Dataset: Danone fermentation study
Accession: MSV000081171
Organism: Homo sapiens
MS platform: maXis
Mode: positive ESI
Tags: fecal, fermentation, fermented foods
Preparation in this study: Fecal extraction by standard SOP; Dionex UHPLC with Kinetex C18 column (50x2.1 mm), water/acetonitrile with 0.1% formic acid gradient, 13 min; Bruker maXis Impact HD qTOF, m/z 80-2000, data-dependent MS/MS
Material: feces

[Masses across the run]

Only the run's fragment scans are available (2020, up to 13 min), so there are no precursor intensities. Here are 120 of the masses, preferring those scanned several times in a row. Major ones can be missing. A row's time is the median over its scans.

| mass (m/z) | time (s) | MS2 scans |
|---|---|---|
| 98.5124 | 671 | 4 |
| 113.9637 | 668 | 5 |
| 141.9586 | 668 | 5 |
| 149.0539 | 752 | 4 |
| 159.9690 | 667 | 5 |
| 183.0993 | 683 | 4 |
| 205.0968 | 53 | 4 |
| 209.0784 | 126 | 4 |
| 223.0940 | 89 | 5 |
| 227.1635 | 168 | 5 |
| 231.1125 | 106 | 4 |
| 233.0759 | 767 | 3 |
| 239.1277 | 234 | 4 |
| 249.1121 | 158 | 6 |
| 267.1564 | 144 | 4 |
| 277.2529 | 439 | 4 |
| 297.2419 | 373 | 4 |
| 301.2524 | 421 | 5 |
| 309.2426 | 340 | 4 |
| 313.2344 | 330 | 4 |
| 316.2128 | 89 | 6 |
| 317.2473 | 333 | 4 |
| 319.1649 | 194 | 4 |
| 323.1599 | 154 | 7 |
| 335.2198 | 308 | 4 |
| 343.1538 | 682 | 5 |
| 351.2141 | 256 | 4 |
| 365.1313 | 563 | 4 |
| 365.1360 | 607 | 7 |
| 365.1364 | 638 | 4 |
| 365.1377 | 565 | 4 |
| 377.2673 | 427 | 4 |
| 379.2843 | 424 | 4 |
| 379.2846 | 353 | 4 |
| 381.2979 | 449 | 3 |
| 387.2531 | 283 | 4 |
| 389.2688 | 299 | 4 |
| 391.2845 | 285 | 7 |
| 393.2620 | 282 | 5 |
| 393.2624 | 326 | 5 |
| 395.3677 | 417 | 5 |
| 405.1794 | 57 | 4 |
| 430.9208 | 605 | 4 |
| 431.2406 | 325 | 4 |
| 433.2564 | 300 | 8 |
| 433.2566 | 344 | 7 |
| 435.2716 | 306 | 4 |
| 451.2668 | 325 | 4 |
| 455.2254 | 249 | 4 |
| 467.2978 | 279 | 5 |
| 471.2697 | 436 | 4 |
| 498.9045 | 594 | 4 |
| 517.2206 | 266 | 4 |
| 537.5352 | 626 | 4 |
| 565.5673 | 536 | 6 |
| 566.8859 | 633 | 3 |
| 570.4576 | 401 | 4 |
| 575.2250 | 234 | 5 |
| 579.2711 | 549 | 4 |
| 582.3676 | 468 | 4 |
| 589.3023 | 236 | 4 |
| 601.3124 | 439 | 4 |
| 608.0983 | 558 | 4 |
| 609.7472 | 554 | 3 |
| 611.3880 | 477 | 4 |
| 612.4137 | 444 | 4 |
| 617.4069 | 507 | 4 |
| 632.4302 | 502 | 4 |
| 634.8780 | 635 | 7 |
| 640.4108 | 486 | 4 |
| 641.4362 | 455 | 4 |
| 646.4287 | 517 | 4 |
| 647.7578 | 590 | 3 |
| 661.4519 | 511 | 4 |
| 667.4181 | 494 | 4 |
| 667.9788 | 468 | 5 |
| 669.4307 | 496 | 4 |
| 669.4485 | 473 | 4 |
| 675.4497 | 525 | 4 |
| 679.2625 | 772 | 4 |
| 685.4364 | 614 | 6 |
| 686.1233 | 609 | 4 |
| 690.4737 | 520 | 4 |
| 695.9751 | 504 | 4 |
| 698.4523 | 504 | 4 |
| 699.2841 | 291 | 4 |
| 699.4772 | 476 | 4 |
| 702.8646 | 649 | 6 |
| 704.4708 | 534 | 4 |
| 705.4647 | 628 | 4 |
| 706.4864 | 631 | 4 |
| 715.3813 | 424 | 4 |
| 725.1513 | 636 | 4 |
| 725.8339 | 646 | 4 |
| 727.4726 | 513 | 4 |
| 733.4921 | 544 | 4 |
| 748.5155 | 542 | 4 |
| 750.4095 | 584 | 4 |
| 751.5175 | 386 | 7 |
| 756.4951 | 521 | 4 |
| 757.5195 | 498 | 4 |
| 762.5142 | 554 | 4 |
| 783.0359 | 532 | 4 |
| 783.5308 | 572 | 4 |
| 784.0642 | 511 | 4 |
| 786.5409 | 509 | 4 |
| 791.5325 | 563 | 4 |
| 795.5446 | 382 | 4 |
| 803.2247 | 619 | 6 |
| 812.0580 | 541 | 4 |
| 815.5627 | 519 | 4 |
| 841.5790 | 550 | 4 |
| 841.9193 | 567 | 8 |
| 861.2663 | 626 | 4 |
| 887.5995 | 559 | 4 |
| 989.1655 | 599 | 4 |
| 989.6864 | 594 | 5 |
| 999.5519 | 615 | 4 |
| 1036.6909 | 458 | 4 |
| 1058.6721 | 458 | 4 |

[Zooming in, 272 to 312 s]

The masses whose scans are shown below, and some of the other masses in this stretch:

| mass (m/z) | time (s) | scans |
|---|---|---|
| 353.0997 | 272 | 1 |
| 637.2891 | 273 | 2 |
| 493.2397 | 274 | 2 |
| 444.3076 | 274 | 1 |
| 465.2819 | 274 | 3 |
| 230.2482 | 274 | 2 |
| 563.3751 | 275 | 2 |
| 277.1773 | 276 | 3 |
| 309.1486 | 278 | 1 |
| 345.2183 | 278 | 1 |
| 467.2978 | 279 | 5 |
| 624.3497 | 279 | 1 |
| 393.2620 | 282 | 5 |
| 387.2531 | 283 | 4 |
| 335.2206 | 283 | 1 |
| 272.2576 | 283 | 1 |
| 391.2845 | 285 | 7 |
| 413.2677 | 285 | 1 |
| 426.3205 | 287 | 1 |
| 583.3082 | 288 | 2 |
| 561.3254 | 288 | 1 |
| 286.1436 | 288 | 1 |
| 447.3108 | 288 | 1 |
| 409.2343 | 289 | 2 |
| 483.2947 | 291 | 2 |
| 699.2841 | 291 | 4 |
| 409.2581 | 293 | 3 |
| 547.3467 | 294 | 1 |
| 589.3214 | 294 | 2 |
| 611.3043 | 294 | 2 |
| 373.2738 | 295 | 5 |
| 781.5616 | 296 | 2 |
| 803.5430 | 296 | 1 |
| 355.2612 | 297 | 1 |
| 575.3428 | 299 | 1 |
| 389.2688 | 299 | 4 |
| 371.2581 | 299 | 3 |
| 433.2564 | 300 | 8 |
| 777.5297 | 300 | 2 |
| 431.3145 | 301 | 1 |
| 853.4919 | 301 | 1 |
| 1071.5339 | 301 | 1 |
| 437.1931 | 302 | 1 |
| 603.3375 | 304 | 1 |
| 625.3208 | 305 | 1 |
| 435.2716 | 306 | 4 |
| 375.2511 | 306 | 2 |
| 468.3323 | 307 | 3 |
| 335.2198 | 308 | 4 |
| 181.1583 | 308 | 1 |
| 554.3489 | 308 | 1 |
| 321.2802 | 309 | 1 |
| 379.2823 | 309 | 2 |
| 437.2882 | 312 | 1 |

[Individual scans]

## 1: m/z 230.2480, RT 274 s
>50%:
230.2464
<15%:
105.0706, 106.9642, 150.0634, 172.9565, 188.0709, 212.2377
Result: Best ion formula, uncertain: C14H32NO+.

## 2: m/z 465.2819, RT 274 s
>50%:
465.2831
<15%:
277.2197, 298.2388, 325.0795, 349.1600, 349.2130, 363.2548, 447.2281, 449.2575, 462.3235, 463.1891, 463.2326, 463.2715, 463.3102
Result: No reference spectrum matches. No confident formula.

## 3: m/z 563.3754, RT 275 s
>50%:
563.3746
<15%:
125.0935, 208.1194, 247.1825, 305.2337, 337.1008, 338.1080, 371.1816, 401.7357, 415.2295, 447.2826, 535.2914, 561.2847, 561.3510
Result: Composition C27H56NaO10+; not identified further. Another ion of the same compound would help confirm this.

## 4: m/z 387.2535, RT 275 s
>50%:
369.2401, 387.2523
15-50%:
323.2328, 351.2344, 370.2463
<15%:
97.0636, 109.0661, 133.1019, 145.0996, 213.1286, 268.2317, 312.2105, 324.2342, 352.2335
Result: Composition C24H35O4+; not identified further. This scan alone may not settle the call.

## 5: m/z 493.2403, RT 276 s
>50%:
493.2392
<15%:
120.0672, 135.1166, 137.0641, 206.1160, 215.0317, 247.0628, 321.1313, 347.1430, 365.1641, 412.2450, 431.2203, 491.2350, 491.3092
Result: Best ion formula, uncertain: C24H38NaO9+. Another ion of the same compound would help confirm this.

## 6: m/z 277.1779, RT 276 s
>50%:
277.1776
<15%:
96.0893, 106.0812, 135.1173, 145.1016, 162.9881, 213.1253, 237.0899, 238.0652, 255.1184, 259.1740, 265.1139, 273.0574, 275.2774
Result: Best ion formula, uncertain: C15H26NaO3+. This scan alone may not settle the call.

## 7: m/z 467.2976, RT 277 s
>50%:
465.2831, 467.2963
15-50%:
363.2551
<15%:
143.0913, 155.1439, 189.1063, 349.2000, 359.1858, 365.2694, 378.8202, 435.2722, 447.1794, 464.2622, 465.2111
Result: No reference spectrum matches. No confident formula.

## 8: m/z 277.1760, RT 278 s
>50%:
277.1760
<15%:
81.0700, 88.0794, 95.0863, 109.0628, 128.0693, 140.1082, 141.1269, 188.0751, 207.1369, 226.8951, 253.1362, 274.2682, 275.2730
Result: Best ion formula, uncertain: C15H26NaO3+. This scan alone may not settle the call.

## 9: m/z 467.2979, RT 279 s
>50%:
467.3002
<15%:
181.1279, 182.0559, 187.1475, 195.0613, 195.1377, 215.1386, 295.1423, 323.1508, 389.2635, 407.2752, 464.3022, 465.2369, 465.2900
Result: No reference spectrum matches. No confident formula. Neutral losses: C2H4O2 to 407.2752.

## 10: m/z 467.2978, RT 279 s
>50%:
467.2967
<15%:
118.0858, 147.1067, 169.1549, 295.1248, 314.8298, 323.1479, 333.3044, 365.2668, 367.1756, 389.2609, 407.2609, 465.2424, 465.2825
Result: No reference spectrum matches. No confident formula. Small ions: 118.0858 C5H12NO2+.

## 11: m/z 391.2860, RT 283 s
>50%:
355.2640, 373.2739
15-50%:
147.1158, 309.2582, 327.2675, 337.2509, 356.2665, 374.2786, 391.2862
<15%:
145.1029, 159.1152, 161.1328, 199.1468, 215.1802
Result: [M+H]+ of C24H38O4; best candidate, uncertain: 12-Ketolithocholic acid, CC(CCC(=O)O)C1CCC2C3CCC4CC(O)CCC4(C)C3CC(=O)C12C. Class: Steroids and steroid derivatives.
Chance of each structure for C24H38O4 [M+H]+: 12-Ketolithocholic acid, CC(CCC(=O)O)C1CCC2C3CCC4CC(O)CCC4(C)C3CC(=O)C12C, p=0.58; CC(CCC(=O)O)C1CCC2C3CCC4CCCCC4(C)C3C(=O)C(O)C12C, p=0.07; 3beta-Hydroxy-11-oxo-5beta-cholan-24-oic Acid, CC(CCC(=O)O)C1CCC2C3CCC4CC(O)CCC4(C)C3C(=O)CC12C, p=0.04; 3a,7k-chenodeoxy-cholic-acid, CC(CCC(=O)O)C1CCC2C3C(=O)CC4CC(O)CCC4(C)C3CCC12C, p=0.04; 7beta-Hydroxy-12-oxo-5beta-cholan-24-oic Acid, CC(CCC(=O)O)C1CCC2C3C(O)CC4CCCCC4(C)C3CC(=O)C12C, p=0.04; other, p=0.23
Assigned peaks: 147.1158 C11H15+; 161.1328 C12H17+; 215.1802 C16H23+ (C8H16O4 lost); 309.2582 C23H33+; 327.2675 C23H35O+ (CH2O2 + H2O lost); 337.2509 C24H33O+ (3 H2O lost); 355.2640 C24H35O2+ (2 H2O lost); 373.2739 C24H37O3+ (H2O lost); 391.2862 C24H39O4+ precursor

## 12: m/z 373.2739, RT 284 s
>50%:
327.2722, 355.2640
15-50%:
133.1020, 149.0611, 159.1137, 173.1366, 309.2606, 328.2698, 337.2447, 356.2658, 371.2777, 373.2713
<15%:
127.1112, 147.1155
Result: Composition C24H37O3+; not identified further.

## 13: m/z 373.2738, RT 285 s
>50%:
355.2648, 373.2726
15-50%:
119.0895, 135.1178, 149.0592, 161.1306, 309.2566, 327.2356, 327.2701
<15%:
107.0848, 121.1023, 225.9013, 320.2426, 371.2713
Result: Composition C24H37O3+; not identified further.

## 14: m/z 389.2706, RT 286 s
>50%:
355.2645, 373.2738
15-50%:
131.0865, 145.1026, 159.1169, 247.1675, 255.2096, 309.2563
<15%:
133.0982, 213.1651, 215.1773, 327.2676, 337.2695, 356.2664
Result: Best ion formula, uncertain: C24H37O4+.

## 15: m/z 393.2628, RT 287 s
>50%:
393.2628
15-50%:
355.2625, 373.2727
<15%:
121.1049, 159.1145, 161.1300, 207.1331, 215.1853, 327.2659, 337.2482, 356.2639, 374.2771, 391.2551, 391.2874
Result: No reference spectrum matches. No confident formula.

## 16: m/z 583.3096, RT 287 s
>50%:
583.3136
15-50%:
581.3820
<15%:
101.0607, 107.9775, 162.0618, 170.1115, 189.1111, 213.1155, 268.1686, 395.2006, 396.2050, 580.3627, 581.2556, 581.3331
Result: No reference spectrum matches. No confident formula.

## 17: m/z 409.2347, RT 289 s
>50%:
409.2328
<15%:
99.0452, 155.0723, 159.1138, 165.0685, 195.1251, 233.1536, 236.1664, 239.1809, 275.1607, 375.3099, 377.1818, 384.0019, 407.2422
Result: Composition C24H34NaO4+; not identified further. Another ion of the same compound would help confirm this.

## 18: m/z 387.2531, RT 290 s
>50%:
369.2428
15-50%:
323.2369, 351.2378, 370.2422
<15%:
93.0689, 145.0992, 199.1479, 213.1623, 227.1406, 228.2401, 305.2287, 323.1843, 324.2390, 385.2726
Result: Likely formula C24H34O4 ([M+H]+, ion C24H35O4+). This scan alone may not settle the call.
Chance of each structure: 1,7-Dioxo-5beta-chol-2-en-24-oic acid, CC(CCC(=O)O)C1CCC2C3C(=O)CC4CC=CC(=O)C4(C)C3CCC12C as [M+H]+, p=0.04; 3alpha-Hydroxy-12-oxo-5beta-chola-7,9(11)-dien-24-oic Acid, CC(CCC(=O)O)C1CCC2C3=CCC4CC(O)CCC4(C)C3=CC(=O)C21C as [M+H]+, p=0.03; 7,12-Dioxochol-5-en-24-oic Acid, CC(CCC(=O)O)C1CCC2C3C(=O)C=C4CCCCC4(C)C3CC(=O)C12C as [M+H]+, p=0.03; 3a-7,12-diketo-cholanic-acid, CC(CCC(=O)O)C1CCC2C3C(=O)CC4CC(O)CCC4(C)C3CC(=O)C12C as [M+H-H2O]+, p=0.03; other, p=0.87
Assigned peaks: 93.0689 C7H9+; 199.1479 C15H19+ (C9H16O4 lost); 323.2369 C23H31O+ (CH2O2 + H2O lost); 369.2428 C24H33O3+ (H2O lost)

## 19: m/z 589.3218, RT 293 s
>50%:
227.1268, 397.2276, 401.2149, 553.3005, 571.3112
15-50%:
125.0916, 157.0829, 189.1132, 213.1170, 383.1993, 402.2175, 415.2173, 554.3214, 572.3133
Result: Composition C29H49O12+; not identified further. This scan alone may not settle the call.

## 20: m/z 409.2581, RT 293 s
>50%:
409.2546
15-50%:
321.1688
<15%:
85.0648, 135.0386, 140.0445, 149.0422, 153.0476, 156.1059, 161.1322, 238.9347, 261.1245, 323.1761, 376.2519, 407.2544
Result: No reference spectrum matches. No confident formula. Small ions: 161.1322 C12H17+, 85.0648 C5H9O+.

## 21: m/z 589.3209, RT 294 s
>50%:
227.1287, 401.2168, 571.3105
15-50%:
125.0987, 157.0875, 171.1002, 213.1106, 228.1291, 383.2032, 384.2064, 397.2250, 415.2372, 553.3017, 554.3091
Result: Composition C29H49O12+; not identified further. This scan alone may not settle the call.

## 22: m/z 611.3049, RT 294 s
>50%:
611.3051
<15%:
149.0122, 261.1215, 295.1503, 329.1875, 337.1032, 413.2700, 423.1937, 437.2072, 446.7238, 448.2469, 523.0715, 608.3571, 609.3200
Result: Composition C29H48NaO12+; not identified further. This scan alone may not settle the call.

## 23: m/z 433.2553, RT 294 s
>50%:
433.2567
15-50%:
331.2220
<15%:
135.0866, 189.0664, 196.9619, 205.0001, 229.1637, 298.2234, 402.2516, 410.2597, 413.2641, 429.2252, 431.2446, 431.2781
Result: Best ion formula, uncertain: C23H38NaO6+.

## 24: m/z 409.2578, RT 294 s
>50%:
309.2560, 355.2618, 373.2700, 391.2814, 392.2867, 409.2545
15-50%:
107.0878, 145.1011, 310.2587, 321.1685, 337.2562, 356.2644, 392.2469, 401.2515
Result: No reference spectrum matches. No confident formula. Small ions: 145.1011 C11H13+.

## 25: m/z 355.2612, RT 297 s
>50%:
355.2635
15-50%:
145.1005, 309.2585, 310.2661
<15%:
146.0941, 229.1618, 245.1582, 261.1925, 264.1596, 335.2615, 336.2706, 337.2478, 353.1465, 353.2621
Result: Composition C24H35O2+; not identified further. This scan alone may not settle the call.

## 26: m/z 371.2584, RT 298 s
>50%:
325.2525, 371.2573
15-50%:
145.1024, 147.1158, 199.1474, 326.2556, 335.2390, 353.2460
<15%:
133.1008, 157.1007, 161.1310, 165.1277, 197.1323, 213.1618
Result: Composition C24H35O3+; not identified further. This scan alone may not settle the call.
Assigned peaks: 133.1008 C10H13+; 147.1158 C11H15+; 157.1007 C12H13+; 165.1277 C11H17O+; 197.1323 C15H17+ (C9H18O3 lost); 199.1474 C15H19+ (C9H16O3 lost); 325.2525 C23H33O+ (CH2O2 lost); 353.2460 C24H33O2+ (H2O lost); 371.2573 C24H35O3+ precursor

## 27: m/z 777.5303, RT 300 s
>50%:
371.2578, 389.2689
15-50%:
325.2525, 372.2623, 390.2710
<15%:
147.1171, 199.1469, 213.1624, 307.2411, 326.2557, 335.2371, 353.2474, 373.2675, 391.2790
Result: Composition C48H73O8+; not identified further. Class: Steroids and steroid derivatives.
Assigned peaks: 147.1171 C11H15+; 307.2411 C23H31+; 325.2525 C23H33O+; 335.2371 C24H31O+; 353.2474 C24H33O2+; 371.2578 C24H35O3+; 389.2689 C24H37O4+

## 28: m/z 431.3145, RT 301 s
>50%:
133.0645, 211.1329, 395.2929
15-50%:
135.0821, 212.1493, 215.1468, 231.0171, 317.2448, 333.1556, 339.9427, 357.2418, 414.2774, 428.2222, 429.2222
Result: Best ion formula, uncertain: C27H43O4+. Much of the strong signal is not assigned to this ion.

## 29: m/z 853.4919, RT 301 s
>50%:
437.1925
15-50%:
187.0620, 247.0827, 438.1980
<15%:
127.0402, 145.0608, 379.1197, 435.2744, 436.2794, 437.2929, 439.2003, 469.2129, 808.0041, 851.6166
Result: Best ion formula, uncertain: C45H73O15+. This scan alone may not settle the call.

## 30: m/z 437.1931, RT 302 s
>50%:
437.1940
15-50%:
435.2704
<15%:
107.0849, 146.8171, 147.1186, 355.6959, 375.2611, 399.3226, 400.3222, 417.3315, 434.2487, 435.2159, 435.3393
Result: Best ion formula, uncertain: C24H30NaO6+. This scan alone may not settle the call.

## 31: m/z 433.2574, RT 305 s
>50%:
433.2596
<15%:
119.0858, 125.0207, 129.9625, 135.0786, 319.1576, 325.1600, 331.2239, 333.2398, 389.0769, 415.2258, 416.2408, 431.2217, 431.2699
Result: Best ion formula, uncertain: C25H37O6+. This scan alone may not settle the call.

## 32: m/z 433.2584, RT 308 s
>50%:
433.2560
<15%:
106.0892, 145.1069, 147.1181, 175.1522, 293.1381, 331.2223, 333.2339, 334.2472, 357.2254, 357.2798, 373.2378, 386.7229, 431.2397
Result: Best ion formula, uncertain: C25H37O6+.

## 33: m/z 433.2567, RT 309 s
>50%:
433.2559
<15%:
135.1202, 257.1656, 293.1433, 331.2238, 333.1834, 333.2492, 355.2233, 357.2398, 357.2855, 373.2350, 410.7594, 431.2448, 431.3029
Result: Best ion formula, uncertain: C25H37O6+. This scan alone may not settle the call.

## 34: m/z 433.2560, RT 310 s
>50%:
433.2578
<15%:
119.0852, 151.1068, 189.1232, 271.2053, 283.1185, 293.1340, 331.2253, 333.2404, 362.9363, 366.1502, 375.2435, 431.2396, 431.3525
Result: Best ion formula, uncertain: C23H38NaO6+.

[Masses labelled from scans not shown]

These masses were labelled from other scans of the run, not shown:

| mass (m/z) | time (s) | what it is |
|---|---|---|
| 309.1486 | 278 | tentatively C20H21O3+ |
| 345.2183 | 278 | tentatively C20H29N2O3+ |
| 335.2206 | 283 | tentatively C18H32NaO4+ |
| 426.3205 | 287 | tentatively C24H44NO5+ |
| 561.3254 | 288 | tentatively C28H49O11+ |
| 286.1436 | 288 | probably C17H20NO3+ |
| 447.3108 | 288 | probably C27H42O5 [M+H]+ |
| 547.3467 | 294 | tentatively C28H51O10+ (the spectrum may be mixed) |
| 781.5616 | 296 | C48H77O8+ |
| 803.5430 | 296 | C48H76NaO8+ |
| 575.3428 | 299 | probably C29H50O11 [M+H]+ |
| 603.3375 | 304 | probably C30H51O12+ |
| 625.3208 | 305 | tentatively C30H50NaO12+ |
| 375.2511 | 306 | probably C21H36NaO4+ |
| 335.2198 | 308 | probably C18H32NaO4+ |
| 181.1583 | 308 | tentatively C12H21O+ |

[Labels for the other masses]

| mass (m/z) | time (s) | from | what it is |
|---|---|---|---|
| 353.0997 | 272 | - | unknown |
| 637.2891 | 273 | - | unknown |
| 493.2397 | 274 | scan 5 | tentatively C24H38NaO9+ |
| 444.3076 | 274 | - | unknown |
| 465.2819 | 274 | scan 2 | unknown |
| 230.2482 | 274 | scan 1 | tentatively C14H32NO+ |
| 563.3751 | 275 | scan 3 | probably C27H56NaO10+ |
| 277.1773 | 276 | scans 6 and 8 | tentatively C15H26NaO3+ |
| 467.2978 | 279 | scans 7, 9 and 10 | unknown |
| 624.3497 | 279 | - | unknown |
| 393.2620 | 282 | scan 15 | unknown |
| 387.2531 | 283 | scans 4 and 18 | probably C24H34O4 [M+H]+ |
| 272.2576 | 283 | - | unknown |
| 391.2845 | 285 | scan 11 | tentatively 12-Ketolithocholic acid, C24H38O4 [M+H]+ |
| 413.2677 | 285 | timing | probably [M+Na]+ of the molecule that gives 391.2845 (tentatively 12-Ketolithocholic acid) |
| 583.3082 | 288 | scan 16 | unknown |
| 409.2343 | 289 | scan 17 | probably C24H34NaO4+ |
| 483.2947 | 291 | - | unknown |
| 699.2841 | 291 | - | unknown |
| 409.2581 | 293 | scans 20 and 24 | unknown |
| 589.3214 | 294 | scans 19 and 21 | probably C29H49O12+ |
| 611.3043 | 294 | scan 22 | probably C29H48NaO12+ |
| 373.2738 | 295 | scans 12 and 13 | probably C24H37O3+ |
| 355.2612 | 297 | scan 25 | probably C24H35O2+ |
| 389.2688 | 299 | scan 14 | tentatively C24H37O4+ |
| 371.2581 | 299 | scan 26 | probably C24H35O3+ |
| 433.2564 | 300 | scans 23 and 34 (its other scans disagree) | tentatively C23H38NaO6+ |
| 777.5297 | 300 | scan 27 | C48H73O8+ |
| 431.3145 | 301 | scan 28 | tentatively C27H43O4+ (the spectrum may be mixed) |
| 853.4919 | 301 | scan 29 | tentatively C45H73O15+ |
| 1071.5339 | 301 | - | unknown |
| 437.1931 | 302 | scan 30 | tentatively C24H30NaO6+ |
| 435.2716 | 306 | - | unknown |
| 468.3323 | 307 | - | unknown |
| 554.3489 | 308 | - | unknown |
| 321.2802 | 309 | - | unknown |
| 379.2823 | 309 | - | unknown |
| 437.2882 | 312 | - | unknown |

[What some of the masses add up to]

- At 285 s, 2 masses probably come from one molecule, tentatively 12-Ketolithocholic acid (C24H38O4): 391.2845 [M+H]+ and 413.2677 [M+Na]+.